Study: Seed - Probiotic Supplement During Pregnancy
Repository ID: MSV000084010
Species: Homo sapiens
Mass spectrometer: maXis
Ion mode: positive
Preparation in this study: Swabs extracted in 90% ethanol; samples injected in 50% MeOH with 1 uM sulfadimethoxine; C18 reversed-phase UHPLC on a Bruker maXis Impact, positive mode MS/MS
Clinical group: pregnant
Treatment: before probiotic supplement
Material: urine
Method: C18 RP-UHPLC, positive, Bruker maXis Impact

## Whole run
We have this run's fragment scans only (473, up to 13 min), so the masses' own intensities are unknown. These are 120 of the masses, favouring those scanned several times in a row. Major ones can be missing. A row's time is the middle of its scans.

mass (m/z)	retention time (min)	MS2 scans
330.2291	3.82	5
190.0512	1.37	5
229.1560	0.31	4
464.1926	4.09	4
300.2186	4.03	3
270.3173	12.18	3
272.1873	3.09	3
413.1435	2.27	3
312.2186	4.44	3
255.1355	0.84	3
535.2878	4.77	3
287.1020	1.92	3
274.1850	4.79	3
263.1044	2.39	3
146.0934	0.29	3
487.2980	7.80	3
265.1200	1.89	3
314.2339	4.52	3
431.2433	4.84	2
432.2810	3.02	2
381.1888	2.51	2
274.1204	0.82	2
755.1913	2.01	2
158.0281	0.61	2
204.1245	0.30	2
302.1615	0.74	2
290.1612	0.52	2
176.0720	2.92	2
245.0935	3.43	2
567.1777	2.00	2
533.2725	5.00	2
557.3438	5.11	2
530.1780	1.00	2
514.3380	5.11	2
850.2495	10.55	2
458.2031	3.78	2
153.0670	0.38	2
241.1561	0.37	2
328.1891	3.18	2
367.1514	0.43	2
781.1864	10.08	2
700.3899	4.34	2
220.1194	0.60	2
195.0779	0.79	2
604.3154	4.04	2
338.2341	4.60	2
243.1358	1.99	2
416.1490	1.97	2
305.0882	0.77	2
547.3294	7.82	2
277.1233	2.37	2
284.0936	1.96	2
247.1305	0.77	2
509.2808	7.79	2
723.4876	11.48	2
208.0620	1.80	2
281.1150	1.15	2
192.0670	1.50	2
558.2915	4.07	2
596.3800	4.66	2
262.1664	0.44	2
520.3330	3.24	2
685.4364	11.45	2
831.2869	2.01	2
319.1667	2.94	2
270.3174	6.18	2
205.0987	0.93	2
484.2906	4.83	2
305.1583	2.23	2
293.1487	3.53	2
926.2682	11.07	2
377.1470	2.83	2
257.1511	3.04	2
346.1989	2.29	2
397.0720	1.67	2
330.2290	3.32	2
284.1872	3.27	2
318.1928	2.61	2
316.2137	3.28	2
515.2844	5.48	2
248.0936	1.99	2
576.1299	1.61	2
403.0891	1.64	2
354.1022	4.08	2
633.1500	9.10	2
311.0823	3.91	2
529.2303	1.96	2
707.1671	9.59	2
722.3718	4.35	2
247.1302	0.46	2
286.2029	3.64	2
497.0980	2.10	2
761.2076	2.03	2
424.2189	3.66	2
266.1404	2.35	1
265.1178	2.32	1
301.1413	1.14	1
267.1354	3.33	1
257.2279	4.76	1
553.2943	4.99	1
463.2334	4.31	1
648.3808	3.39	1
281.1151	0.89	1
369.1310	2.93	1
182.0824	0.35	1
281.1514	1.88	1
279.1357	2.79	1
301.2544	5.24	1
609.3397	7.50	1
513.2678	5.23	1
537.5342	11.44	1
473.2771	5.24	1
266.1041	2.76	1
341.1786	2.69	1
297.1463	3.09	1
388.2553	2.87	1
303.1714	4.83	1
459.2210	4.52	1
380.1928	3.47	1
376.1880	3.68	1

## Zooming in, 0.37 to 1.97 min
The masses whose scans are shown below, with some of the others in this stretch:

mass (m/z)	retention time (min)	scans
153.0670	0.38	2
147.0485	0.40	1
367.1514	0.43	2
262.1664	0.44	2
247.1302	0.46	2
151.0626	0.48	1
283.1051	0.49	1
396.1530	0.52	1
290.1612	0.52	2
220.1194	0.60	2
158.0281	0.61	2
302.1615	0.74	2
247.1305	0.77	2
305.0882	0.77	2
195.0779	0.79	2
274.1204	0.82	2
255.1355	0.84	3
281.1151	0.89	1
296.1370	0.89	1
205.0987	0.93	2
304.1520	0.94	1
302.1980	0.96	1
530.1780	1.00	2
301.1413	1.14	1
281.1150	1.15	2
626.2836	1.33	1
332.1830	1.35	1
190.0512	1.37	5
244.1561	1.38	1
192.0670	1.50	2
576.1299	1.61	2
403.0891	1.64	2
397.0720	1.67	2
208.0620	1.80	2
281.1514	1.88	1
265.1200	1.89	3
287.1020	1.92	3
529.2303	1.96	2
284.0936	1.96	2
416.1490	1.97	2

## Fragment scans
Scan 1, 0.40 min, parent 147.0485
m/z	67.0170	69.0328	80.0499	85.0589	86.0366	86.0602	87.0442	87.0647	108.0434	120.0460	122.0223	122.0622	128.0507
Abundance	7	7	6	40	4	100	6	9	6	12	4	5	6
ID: Best ion formula, uncertain: C6H11O2S+. This ion alone may not settle the call. Much of the strong signal is not assigned to this ion.

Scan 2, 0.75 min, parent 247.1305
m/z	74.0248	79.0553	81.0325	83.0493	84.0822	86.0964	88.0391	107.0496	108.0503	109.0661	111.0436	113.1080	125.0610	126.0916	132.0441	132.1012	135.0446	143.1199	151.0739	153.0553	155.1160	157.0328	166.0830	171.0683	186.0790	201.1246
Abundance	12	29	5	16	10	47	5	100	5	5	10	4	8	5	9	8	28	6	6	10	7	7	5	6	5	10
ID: Ion C10H19N2O5+, likely [M+H]+ of C10H18N2O5; structure open. (p = 0.81).
Assigned peaks:
74.0248 C2H4NO2+
79.0553 C6H7+
83.0493 C5H7O+
84.0822 C5H10N+
86.0964 C5H12N+
88.0391 C3H6NO2+
107.0496 C7H7O+
109.0661 C7H9O+
113.1080 C6H13N2+
125.0610 C7H9O2+
126.0916 C7H12NO+
135.0446 C8H7O2+
153.0553 C8H9O3+
201.1246 C9H17N2O3+

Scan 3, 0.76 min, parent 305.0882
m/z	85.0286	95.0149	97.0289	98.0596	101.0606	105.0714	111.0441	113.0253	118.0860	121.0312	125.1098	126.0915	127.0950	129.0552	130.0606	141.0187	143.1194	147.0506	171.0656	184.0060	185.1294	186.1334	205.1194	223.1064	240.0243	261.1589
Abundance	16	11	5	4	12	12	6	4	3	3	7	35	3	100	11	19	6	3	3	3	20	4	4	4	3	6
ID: Ion C12H17O9+, likely [M+H]+ of C12H16O9; structure open. (p = 0.76).
Candidates for C12H16O9 [M+H]+, with the chance of each:
CC1=C(OC2OC(C(=O)O)C(O)C(O)C2O)C(=O)C(C)O1 (in silico) 0.15
not listed 0.85
Assigned peaks:
85.0286 C4H5O2+
97.0289 C5H5O2+
101.0606 C5H9O2+
105.0714 C8H9+
111.0441 C6H7O2+
129.0552 C6H9O3+
141.0187 C6H5O4+

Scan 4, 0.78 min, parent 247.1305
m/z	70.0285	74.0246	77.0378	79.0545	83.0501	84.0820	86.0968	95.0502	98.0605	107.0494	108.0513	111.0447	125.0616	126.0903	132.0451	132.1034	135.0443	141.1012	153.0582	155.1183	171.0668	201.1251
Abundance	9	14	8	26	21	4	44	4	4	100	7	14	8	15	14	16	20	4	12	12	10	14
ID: Ion C10H19N2O5+, likely [M+H]+ of C10H18N2O5; structure open. (p = 0.82).
Assigned peaks:
70.0285 C3H4NO+
74.0246 C2H4NO2+
79.0545 C6H7+
83.0501 C5H7O+
84.0820 C5H10N+
86.0968 C5H12N+
95.0502 C6H7O+
98.0605 C5H8NO+
107.0494 C7H7O+
111.0447 C6H7O2+
125.0616 C7H9O2+
132.0451 C8H6NO+
132.1034 C6H14NO2+
135.0443 C8H7O2+
155.1183 C8H15N2O+
171.0668 C8H11O4+
201.1251 C9H17N2O3+

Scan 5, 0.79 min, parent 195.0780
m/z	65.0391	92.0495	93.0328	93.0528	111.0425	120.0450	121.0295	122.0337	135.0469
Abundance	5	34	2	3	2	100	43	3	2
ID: Likely 4-Aminohippuric acid, Nc1ccc(C(=O)NCC(=O)O)cc1 (C9H10N2O3, [M+H]+). (p = 0.82). Class: Benzene and substituted derivatives.
Candidates for C9H10N2O3 [M+H]+, with the chance of each:
4-Aminohippuric acid, Nc1ccc(C(=O)NCC(=O)O)cc1 0.82
not listed 0.18
Assigned peaks:
65.0391 C5H5+
92.0495 C6H6N+
120.0450 C7H6NO+
121.0295 C7H5O2+

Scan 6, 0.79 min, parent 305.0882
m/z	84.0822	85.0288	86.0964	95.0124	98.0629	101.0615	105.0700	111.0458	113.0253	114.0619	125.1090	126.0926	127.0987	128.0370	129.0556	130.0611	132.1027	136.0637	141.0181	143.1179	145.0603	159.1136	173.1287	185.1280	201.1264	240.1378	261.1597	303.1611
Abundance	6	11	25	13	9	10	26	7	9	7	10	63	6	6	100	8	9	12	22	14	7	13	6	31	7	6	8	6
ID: Mass differences fit C6H8O6 to 129.0556. Low-mass fragments fit 126.0926 C7H12NO+, 125.1090 C7H13N2+, 111.0458 C6H7O2+, 105.0700 C8H9+, 86.0964 C5H12N+, 85.0288 C4H5O2+, 84.0822 C5H10N+. No confident formula. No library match.

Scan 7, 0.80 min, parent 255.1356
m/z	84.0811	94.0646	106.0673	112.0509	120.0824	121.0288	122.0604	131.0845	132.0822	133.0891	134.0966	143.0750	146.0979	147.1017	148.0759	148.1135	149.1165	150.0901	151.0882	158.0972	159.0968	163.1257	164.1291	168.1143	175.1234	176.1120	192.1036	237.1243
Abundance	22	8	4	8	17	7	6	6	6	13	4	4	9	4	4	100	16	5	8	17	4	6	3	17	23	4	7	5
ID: Ion C12H19N2O4+, likely [M+H]+ of C12H18N2O4; structure open. (p = 0.88).
Assigned peaks:
84.0811 C5H10N+
94.0646 C6H8N+
120.0824 C8H10N+
121.0288 C7H5O2+
122.0604 C7H8NO+
132.0822 C9H10N+
133.0891 C9H11N+•
146.0979 C10H12N+
148.1135 C10H14N+
151.0882 C8H11N2O+
158.0972 C11H12N+
175.1234 C11H15N2+
192.1036 C11H14NO2+
237.1243 C12H17N2O3+

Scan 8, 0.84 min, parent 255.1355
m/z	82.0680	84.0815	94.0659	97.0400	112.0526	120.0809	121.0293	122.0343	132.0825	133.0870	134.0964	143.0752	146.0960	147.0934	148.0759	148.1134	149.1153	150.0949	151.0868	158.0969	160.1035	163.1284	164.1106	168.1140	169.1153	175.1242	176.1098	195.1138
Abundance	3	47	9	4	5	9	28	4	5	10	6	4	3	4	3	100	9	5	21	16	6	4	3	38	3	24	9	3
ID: Best ion formula, uncertain: C12H19N2O4+. (p = 0.78).
Assigned peaks:
84.0815 C5H10N+
94.0659 C6H8N+
120.0809 C8H10N+
121.0293 C7H5O2+
132.0825 C9H10N+
133.0870 C6H13O3+
134.0964 C9H12N+
148.1134 C10H14N+
151.0868 C8H11N2O+
158.0969 C11H12N+
175.1242 C11H15N2+

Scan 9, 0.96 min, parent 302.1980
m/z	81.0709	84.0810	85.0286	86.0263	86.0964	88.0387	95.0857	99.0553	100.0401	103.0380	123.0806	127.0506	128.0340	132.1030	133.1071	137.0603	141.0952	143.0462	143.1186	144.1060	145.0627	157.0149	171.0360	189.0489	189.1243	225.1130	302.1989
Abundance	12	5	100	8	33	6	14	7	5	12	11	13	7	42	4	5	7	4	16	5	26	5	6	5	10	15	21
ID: Ion C15H28NO5+, likely [M+H]+ of C15H27NO5; structure open. (p = 0.90). Class: Fatty Acyls.
Assigned peaks:
81.0709 C6H9+
84.0810 C5H10N+
85.0286 C4H5O2+
86.0964 C5H12N+
88.0387 C3H6NO2+
95.0857 C7H11+
100.0401 C4H6NO2+
123.0806 C8H11O+
128.0340 C5H6NO3+
132.1030 C6H14NO2+
137.0603 C8H9O2+
157.0149 C6H5O5+
225.1130 C12H17O4+
302.1989 precursor

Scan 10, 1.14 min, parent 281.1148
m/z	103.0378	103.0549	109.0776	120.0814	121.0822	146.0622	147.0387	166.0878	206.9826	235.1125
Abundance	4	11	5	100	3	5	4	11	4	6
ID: [M+H]+ of C13H16N2O5; best candidate, uncertain: beta-aspartyl-phenylalanine, NC(CC(=O)NC(Cc1ccccc1)C(=O)O)C(=O)O. (p = 0.54).
Candidates for C13H16N2O5 [M+H]+, with the chance of each:
beta-aspartyl-phenylalanine, NC(CC(=O)NC(Cc1ccccc1)C(=O)O)C(=O)O 0.54
Asp-Phe, NC(CC(=O)O)C(=O)NC(Cc1ccccc1)C(=O)O 0.06
not listed 0.40
Assigned peaks:
103.0549 C8H7+
109.0776 C6H9N2+
120.0814 C8H10N+
166.0878 C9H12NO2+

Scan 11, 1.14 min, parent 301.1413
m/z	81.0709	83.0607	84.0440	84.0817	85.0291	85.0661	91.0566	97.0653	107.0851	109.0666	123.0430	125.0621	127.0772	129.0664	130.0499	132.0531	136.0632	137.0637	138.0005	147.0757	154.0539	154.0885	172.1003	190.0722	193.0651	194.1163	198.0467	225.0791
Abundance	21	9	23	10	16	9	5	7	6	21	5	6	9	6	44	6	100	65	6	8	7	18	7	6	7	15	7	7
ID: Best ion formula, uncertain: C13H21N2O6+. (p = 0.69).
Assigned peaks:
81.0709 C6H9+
83.0607 C4H7N2+
84.0440 C4H6NO+
84.0817 C5H10N+
85.0291 C4H5O2+
85.0661 C5H9O+
97.0653 C6H9O+
107.0851 C8H11+
127.0772 C7H11O2+
129.0664 C5H9N2O2+
130.0499 C5H8NO3+
136.0632 C7H8N2O+•
190.0722 C7H12NO5+

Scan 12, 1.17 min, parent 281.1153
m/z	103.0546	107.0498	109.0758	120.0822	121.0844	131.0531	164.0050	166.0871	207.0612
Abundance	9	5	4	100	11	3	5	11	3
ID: [M+H]+ of C13H16N2O5; best candidate, uncertain: beta-aspartyl-phenylalanine, NC(CC(=O)NC(Cc1ccccc1)C(=O)O)C(=O)O. (p = 0.54).
Candidates for C13H16N2O5 [M+H]+, with the chance of each:
beta-aspartyl-phenylalanine, NC(CC(=O)NC(Cc1ccccc1)C(=O)O)C(=O)O 0.54
Asp-Phe, NC(CC(=O)O)C(=O)NC(Cc1ccccc1)C(=O)O 0.06
not listed 0.40
Assigned peaks:
103.0546 C8H7+
107.0498 C7H7O+
109.0758 C6H9N2+
120.0822 C8H10N+
166.0871 C9H12NO2+

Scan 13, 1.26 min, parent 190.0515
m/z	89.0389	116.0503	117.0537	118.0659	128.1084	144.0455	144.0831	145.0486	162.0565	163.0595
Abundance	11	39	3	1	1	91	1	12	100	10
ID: Likely Kynurenic acid, O=C(O)c1cc(=O)c2ccccc2[nH]1 (C10H7NO3, [M+H]+). (p = 0.78). Class: Quinolines and derivatives.
Candidates for C10H7NO3 [M+H]+, with the chance of each:
Kynurenic acid, O=C(O)c1cc(=O)c2ccccc2[nH]1 0.78
8-hydroxy-2-quinolinecarboxylic acid, O=C(O)c1ccc2cccc(O)c2n1 0.05
not listed 0.17
Assigned peaks:
89.0389 C7H5+
116.0503 C8H6N+
144.0455 C9H6NO+
162.0565 C9H8NO2+

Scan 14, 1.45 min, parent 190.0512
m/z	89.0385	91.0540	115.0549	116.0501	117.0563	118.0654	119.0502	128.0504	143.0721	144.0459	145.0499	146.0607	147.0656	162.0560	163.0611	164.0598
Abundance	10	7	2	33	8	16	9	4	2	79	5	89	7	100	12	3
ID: Likely Kynurenic acid, O=C(O)c1cc(=O)c2ccccc2[nH]1 (C10H7NO3, [M+H]+). (p = 0.73). Class: Quinolines and derivatives.
Candidates for C10H7NO3 [M+H]+, with the chance of each:
Kynurenic acid, O=C(O)c1cc(=O)c2ccccc2[nH]1 0.73
8-hydroxy-2-quinolinecarboxylic acid, O=C(O)c1ccc2cccc(O)c2n1 0.05
not listed 0.22
Assigned peaks:
89.0385 C7H5+
91.0540 C7H7+
116.0501 C8H6N+
118.0654 C8H8N+
119.0502 C8H7O+
144.0459 C9H6NO+
146.0607 C9H8NO+
162.0560 C9H8NO2+

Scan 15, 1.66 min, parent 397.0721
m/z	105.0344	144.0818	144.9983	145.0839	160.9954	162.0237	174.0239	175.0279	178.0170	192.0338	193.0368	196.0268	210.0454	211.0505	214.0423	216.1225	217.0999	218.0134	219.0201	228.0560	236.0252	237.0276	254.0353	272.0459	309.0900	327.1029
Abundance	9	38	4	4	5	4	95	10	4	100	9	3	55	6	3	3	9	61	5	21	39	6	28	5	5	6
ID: Low-mass fragments fit 144.0818 C10H10N+. Formula candidates: C16H17N2O8S+ 0.41. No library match.

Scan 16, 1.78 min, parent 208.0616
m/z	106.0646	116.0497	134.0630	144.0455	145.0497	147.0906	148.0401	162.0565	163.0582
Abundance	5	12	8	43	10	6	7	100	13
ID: Ion C10H10NO4+, likely [M+H]+ of C10H9NO4; structure open. (p = 1.00). Class: Indoles and derivatives.
Candidates for C10H9NO4 [M+H]+, with the chance of each:
2-(7-hydroxy-2-oxo-1,3-dihydroindol-3-yl)acetic acid, O=C(O)CC1C(=O)Nc2c(O)cccc21 0.14
2-(6-hydroxy-2-oxo-1,3-dihydroindol-3-yl)acetic acid, O=C(O)CC1C(=O)Nc2cc(O)ccc21 0.05
2-(5-hydroxy-2-oxo-1,3-dihydroindol-3-yl)acetic acid, O=C(O)CC1C(=O)Nc2ccc(O)cc21 (in silico) 0.03
not listed 0.78
Assigned peaks:
116.0497 C8H6N+
144.0455 C9H6NO+
148.0401 C8H6NO2+
162.0565 C9H8NO2+

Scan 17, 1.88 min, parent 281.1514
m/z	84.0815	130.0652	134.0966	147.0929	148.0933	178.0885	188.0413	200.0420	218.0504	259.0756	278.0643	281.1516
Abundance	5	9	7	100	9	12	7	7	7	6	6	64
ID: Best ion formula, uncertain: C14H21N2O4+. The call may need more than this one scan. (p = 0.69).
Assigned peaks:
84.0815 C5H10N+
130.0652 C9H8N+
134.0966 C9H12N+
147.0929 C9H11N2+
178.0885 C10H12NO2+
281.1516 precursor

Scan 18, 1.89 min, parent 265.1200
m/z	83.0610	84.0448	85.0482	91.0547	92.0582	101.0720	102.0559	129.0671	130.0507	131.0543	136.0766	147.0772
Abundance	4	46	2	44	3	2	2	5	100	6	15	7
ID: Level 2: Phenylacetylglutamine | C13H16N2O4 | [M+H]+ | NC(=O)CCC(NC(=O)Cc1ccccc1)C(=O)O. (Organic acids and derivatives > Carboxylic acids and derivatives).
Assigned peaks:
83.0610 C4H7N2+
84.0448 C4H6NO+
91.0547 C7H7+ benzyl/tropylium
101.0720 C4H9N2O+
102.0559 C4H8NO2+
129.0671 C5H9N2O2+
130.0507 C5H8NO3+
136.0766 C8H10NO+
147.0772 C5H11N2O3+

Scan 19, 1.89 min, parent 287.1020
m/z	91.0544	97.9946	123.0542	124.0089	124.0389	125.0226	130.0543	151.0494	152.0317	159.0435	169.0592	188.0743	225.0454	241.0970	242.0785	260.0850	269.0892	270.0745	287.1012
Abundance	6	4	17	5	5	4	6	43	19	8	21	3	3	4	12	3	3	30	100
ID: Comes out with scan 18, and together they fit one molecule, C13H16N2O4, as [M+H]+ there and [M+Na]+ here. Phenylacetylglutamine, NC(=O)CCC(NC(=O)Cc1ccccc1)C(=O)O; C13H16N2O4, [M+Na]+. No standard was run. (p = 0.94). Class: Carboxylic acids and derivatives.
Candidates for C13H16N2O4 [M+Na]+, with the chance of each:
Phenylacetylglutamine, NC(=O)CCC(NC(=O)Cc1ccccc1)C(=O)O 0.94
not listed 0.06
Assigned peaks:
91.0544 C7H7+ benzyl/tropylium
123.0542 C4H8N2NaO+
125.0226 C4H6NaO3+
130.0543 C8H6N2+•
151.0494 C5H8N2NaO2+
152.0317 C5H7NNaO3+
159.0435 C8H8NaO2+
169.0592 C5H10N2NaO3+
241.0970 C12H14N2NaO2+
270.0745 C13H13NNaO4+
287.1012 precursor

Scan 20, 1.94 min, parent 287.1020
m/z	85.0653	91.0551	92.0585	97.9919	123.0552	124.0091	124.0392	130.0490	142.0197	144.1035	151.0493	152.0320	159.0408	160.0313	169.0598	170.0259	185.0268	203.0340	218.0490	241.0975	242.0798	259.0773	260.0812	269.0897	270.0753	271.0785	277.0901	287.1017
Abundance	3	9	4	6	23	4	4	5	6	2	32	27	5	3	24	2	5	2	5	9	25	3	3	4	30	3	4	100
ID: Comes out with scan 18, and together they fit one molecule, C13H16N2O4, as [M+H]+ there and [M+Na]+ here. Phenylacetylglutamine, NC(=O)CCC(NC(=O)Cc1ccccc1)C(=O)O; C13H16N2O4, [M+Na]+. No standard was run. (p = 0.95). Class: Carboxylic acids and derivatives.
Candidates for C13H16N2O4 [M+Na]+, with the chance of each:
Phenylacetylglutamine, NC(=O)CCC(NC(=O)Cc1ccccc1)C(=O)O 0.95
not listed 0.05
Assigned peaks:
85.0653 C5H9O+
91.0551 C7H7+ benzyl/tropylium
123.0552 C6H7N2O+
124.0392 C6H6NO2+
130.0490 C3H9NNaO3+
144.1035 C7H14NO2+
151.0493 C5H8N2NaO2+
152.0320 C5H7NNaO3+
159.0408 C5H7N2O4+
169.0598 C5H10N2NaO3+
241.0975 C12H14N2NaO2+
242.0798 C12H13NNaO3+
269.0897 C13H14N2NaO3+
270.0753 C13H13NNaO4+
287.1017 precursor

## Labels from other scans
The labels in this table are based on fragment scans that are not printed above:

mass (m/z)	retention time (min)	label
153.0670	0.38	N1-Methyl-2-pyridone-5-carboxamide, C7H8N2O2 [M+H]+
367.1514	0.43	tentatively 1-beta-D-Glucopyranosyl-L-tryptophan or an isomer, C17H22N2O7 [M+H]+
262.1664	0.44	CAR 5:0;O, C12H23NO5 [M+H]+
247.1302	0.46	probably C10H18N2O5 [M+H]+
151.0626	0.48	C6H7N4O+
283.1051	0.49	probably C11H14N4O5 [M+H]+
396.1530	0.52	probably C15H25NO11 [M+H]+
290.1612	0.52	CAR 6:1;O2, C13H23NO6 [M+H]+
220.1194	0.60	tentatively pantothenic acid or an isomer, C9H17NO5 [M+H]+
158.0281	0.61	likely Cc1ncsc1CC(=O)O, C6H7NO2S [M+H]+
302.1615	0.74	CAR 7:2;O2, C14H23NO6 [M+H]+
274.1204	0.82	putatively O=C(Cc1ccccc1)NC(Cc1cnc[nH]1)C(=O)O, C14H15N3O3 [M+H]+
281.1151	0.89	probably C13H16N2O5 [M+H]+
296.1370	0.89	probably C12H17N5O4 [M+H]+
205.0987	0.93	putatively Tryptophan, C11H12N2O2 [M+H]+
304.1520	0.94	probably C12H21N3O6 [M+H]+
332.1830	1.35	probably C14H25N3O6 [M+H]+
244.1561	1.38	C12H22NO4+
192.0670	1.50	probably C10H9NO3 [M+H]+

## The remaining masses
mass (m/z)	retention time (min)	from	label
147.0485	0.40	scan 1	tentatively C6H11O2S+ (the spectrum may be mixed)
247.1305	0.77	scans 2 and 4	probably C10H18N2O5 [M+H]+
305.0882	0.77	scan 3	probably C12H16O9 [M+H]+
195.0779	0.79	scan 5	likely 4-Aminohippuric acid, C9H10N2O3 [M+H]+
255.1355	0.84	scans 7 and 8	probably C12H18N2O4 [M+H]+
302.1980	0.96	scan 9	probably C15H27NO5 [M+H]+
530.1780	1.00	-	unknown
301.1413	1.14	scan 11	tentatively C13H21N2O6+
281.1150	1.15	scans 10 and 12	tentatively beta-aspartyl-phenylalanine, C13H16N2O5 [M+H]+
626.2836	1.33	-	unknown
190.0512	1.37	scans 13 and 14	likely Kynurenic acid, C10H7NO3 [M+H]+
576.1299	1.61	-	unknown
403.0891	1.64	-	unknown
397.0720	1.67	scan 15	unknown
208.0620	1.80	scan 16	probably C10H9NO4 [M+H]+
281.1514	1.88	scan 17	tentatively C14H21N2O4+
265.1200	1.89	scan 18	putatively Phenylacetylglutamine, C13H16N2O4 [M+H]+
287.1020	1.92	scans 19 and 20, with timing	probably [M+Na]+ of the molecule that gives 265.1200 (putatively Phenylacetylglutamine)
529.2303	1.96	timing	probably [2M+H]+ of the molecule that gives 265.1200 (putatively Phenylacetylglutamine)
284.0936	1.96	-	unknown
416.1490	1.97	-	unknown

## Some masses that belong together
- At 1.89 min, 3 masses probably come from one molecule, putatively Phenylacetylglutamine (C13H16N2O4): 265.1200 [M+H]+, 287.1020 [M+Na]+ and 529.2303 [2M+H]+.